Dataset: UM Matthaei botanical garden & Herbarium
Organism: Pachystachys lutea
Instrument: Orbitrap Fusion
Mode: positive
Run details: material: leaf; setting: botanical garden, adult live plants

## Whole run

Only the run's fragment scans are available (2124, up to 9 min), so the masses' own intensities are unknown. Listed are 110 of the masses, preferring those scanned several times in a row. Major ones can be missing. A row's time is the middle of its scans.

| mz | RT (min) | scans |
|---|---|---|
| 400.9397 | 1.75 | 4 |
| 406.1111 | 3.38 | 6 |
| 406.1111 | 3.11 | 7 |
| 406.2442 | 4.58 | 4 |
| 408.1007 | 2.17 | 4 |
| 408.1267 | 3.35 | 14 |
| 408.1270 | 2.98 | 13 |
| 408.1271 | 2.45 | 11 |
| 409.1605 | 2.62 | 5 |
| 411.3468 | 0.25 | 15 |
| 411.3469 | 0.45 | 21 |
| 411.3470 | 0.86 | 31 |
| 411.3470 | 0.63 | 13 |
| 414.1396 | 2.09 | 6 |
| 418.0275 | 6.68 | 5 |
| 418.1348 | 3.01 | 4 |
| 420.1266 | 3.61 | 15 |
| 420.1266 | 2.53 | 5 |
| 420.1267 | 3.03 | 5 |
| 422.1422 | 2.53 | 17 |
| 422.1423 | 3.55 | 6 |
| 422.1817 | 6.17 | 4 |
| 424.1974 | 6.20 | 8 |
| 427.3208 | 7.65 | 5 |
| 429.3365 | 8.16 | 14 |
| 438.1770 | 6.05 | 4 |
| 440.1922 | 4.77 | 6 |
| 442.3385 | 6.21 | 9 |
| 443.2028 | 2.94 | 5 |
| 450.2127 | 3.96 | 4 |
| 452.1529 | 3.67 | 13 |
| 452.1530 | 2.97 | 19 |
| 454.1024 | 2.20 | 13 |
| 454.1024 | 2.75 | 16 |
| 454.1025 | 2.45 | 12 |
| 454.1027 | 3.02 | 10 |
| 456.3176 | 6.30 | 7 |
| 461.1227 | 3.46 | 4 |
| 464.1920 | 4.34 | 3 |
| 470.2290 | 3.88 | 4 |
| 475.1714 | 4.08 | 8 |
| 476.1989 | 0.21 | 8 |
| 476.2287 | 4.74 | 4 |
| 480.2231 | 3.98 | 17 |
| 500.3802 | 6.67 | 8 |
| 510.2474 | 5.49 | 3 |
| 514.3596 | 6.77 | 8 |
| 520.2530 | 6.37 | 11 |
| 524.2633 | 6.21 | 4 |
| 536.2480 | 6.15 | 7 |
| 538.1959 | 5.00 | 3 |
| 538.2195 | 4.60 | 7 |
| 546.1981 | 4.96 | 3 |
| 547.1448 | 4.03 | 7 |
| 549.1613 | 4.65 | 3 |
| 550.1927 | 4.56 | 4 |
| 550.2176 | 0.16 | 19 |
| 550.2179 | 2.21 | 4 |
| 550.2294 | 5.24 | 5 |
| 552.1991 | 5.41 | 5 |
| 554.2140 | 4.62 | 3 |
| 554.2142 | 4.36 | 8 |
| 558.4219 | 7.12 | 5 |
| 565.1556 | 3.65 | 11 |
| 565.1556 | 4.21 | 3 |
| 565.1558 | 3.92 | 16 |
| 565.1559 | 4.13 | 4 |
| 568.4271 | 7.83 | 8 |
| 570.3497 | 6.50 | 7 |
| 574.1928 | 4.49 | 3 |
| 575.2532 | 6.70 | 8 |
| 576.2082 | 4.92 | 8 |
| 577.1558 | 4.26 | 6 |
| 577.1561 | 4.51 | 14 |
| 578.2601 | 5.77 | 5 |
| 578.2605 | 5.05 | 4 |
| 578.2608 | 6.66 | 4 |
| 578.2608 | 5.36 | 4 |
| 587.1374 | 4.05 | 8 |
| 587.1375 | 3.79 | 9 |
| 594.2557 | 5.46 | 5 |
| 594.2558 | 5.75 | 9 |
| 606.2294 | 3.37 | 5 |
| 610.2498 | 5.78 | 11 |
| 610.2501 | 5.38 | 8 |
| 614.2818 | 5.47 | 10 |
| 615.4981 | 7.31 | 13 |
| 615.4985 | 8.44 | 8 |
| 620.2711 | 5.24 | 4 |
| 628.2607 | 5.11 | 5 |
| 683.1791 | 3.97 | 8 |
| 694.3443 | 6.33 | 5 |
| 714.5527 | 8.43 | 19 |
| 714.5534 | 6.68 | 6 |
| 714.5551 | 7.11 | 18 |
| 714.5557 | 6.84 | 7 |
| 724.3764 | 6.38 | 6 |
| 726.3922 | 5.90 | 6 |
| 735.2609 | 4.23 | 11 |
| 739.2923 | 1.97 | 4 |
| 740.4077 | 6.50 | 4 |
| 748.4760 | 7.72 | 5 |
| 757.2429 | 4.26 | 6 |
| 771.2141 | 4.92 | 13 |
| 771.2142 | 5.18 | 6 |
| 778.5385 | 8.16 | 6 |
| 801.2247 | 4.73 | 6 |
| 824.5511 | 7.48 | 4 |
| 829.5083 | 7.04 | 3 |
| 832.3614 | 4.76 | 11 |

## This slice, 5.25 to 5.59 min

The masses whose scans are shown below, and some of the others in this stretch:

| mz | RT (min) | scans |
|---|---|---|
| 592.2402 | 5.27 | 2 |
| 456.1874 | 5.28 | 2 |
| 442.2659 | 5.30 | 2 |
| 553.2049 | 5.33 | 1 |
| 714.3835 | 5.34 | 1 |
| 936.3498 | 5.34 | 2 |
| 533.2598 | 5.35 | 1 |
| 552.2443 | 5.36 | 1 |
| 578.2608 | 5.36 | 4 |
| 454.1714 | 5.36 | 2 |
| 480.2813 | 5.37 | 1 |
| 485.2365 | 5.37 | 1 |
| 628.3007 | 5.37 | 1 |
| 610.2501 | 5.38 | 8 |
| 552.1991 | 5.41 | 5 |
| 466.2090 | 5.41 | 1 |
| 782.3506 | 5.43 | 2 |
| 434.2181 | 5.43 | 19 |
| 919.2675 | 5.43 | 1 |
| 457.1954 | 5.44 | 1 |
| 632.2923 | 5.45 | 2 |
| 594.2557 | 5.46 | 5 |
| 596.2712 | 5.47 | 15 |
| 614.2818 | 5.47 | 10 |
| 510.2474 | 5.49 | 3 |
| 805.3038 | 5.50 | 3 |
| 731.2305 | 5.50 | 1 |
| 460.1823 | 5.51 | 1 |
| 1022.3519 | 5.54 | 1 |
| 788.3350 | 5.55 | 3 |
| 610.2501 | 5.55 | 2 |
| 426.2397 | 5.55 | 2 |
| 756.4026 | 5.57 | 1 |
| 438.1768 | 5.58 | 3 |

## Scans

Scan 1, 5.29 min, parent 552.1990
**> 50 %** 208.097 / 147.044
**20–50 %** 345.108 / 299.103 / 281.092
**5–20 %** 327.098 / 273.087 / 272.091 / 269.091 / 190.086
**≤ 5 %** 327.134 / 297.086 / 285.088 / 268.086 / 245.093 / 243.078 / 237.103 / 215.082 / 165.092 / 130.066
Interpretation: Formula candidates: C23H35N3NaO9S+ 0.11.

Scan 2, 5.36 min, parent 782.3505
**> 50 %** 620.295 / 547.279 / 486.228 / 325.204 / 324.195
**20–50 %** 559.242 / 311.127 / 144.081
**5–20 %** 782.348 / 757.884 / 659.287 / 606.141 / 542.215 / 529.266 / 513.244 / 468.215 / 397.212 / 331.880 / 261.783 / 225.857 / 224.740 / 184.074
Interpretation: Ion formula probably C38H54NO16+. What was isolated is the M+2 isotope of that ion. Confidence 0.58.

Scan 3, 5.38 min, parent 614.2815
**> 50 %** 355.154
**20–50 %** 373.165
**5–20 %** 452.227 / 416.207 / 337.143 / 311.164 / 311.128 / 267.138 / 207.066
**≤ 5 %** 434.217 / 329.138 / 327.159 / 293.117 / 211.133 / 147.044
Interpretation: The ion is C29H44NO13+. Some main peaks are unassigned, so the spectrum may be mixed.

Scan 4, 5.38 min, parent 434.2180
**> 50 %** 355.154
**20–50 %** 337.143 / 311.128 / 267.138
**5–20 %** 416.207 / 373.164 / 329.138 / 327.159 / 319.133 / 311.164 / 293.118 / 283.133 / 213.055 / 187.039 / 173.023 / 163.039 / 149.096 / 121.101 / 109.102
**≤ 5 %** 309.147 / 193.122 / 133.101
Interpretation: Likely formula C23H31NO7 ([M+H]+, ion C23H32NO7+). Confidence 0.78.

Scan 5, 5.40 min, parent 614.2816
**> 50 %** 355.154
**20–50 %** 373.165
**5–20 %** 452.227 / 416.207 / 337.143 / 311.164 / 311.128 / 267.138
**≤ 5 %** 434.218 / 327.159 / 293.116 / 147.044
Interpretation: The ion is C29H44NO13+. Some main peaks are unassigned, so the spectrum may be mixed.

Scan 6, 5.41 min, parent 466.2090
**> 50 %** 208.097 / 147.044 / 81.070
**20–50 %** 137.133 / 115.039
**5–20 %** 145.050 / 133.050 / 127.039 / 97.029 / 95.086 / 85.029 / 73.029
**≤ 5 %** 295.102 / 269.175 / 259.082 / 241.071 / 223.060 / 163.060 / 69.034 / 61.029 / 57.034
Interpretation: Formula candidates: C23H32NO9+ 0.12. Low-mass fragments fit 137.133 C10H17+, 115.039 C5H7O3+, 97.029 C5H5O2+, 81.070 C6H9+, 73.029 C3H5O2+.

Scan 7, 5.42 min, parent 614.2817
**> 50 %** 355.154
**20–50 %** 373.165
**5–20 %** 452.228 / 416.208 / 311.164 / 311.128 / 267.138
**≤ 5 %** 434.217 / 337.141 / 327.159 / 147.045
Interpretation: The ion is C29H44NO13+. Some main peaks are unassigned, so the spectrum may be mixed.

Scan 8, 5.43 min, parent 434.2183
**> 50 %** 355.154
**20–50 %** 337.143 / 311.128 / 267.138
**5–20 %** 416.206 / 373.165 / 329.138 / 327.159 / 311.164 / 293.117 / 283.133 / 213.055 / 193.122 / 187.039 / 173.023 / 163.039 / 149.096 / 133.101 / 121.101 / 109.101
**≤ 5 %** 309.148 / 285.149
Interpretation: Ion formula probably C23H32NO7+. Confidence 0.79.

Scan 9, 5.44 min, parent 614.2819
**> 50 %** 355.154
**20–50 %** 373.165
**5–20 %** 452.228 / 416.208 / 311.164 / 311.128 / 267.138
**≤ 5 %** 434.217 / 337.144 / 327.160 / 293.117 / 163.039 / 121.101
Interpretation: The ion is C29H44NO13+. Some main peaks are unassigned, so the spectrum may be mixed.

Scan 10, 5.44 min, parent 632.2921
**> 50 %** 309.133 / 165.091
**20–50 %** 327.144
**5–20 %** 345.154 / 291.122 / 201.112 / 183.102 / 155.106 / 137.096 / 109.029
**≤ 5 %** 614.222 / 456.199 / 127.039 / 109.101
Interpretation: Likely formula C29H42O14 ([M+NH4]+, ion C29H46NO14+). Confidence 0.91.

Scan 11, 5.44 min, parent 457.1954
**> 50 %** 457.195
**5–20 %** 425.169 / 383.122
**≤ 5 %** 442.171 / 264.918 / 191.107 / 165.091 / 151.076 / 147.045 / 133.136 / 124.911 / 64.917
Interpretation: Neutral losses: CH4O to 425.169. Low-mass fragments fit 151.076 C9H11O2+.

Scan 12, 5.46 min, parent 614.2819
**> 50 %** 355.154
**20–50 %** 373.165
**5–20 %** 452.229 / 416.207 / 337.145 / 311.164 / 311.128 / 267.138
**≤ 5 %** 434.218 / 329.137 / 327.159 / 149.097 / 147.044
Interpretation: The ion is C29H44NO13+. Some main peaks are unassigned, so the spectrum may be mixed.

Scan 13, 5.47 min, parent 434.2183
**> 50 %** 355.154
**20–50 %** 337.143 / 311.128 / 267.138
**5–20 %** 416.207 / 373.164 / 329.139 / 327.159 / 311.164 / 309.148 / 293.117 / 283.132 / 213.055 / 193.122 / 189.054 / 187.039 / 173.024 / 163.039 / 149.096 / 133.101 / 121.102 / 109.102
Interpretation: Ion formula probably C23H32NO7+. Confidence 0.79.

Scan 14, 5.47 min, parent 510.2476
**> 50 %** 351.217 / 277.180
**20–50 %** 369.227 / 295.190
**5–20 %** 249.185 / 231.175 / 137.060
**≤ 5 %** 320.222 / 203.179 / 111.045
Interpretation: Formula candidates: C22H41NO10P+ 0.50; C29H36NO7+ 0.46.

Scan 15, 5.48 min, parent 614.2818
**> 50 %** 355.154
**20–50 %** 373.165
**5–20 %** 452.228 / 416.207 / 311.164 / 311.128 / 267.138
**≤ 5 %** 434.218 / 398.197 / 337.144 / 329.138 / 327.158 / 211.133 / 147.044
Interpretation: The ion is C29H44NO13+. Some main peaks are unassigned, so the spectrum may be mixed.

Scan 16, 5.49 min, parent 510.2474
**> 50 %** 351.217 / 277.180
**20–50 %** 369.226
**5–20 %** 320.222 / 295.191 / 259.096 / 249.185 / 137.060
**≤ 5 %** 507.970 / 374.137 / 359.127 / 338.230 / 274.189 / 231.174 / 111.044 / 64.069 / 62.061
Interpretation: Formula candidates: C29H36NO7+ 0.14.

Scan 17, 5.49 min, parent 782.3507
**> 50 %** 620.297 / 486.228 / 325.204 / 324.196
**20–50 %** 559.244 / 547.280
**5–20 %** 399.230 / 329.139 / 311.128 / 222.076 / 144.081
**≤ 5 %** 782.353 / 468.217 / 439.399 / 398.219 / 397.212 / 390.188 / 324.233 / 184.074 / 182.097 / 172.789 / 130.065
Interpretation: Neutral losses: C6H10O5 to 620.297. Low-mass fragments fit 144.081 C10H10N+.

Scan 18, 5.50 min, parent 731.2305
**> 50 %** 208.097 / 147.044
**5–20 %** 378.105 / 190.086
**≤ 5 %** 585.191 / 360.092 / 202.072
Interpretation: Formula candidates: C34H39N2O16+ 0.11.

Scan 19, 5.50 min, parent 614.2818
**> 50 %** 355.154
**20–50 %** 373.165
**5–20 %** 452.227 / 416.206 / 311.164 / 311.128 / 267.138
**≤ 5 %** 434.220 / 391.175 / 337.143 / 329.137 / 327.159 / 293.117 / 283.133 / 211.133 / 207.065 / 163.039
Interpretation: The ion is C29H44NO13+. Some main peaks are unassigned, so the spectrum may be mixed.

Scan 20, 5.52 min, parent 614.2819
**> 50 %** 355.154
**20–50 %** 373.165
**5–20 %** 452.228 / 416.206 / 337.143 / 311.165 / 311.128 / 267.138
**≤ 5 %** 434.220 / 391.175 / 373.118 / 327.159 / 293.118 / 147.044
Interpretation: The ion is C29H44NO13+. Some main peaks are unassigned, so the spectrum may be mixed.

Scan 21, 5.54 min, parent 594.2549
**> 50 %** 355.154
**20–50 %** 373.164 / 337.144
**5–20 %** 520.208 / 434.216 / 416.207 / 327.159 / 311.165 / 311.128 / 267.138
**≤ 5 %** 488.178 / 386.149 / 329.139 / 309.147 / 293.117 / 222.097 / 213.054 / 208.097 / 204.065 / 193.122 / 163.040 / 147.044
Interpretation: The ion is C29H40NO12+. Confidence 0.91.

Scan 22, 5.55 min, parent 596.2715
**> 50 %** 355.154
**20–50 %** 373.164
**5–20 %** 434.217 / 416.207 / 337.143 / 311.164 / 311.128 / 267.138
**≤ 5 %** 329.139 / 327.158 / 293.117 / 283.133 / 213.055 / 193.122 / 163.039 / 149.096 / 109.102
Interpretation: The ion is C29H42NO12+. Confidence 0.93.

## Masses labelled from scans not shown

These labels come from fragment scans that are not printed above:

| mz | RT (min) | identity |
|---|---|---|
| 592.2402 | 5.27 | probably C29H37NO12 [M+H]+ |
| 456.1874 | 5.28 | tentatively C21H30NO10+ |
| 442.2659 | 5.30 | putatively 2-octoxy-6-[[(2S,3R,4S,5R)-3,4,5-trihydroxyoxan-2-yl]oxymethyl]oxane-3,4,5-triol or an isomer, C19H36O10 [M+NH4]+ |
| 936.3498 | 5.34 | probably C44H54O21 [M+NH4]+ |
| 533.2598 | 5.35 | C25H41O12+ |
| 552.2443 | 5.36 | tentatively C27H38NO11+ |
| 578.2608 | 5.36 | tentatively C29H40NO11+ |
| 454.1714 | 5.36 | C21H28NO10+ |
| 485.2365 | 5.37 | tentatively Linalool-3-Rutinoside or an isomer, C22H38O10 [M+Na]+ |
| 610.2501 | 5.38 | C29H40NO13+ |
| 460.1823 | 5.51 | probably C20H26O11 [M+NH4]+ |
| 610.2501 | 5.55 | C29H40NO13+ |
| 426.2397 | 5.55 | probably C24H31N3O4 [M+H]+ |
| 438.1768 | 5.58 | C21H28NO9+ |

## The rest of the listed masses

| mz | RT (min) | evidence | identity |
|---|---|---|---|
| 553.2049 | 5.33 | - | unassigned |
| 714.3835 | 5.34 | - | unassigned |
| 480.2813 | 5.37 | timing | probably [M+NH4]+ of the molecule that gives 485.2365 (tentatively Linalool-3-Rutinoside or an isomer) |
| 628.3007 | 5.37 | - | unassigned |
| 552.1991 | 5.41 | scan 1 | unassigned |
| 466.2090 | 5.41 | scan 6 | unassigned |
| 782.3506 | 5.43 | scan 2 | perhaps an isotope peak of C38H54NO16+ |
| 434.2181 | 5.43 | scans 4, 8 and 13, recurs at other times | probably C23H31NO7 [M+H]+ (perhaps background, or a peak's tail) |
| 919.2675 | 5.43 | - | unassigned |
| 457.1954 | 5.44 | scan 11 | unassigned |
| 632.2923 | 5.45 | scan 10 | probably C29H42O14 [M+NH4]+ |
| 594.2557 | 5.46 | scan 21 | C29H40NO12+ |
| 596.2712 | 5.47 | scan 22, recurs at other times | C29H42NO12+ (perhaps background, or a peak's tail) |
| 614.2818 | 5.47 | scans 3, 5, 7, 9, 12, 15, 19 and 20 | probably C29H44NO13+ (the spectrum may be mixed) |
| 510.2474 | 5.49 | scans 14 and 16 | unassigned |
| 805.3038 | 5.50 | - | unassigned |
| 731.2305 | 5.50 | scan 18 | unassigned |
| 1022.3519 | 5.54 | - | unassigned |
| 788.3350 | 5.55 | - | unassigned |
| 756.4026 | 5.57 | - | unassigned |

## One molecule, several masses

- At 5.37 min, 2 masses probably come from one molecule, tentatively Linalool-3-Rutinoside or an isomer (C22H38O10): 485.2365 [M+Na]+ and 480.2813 [M+NH4]+.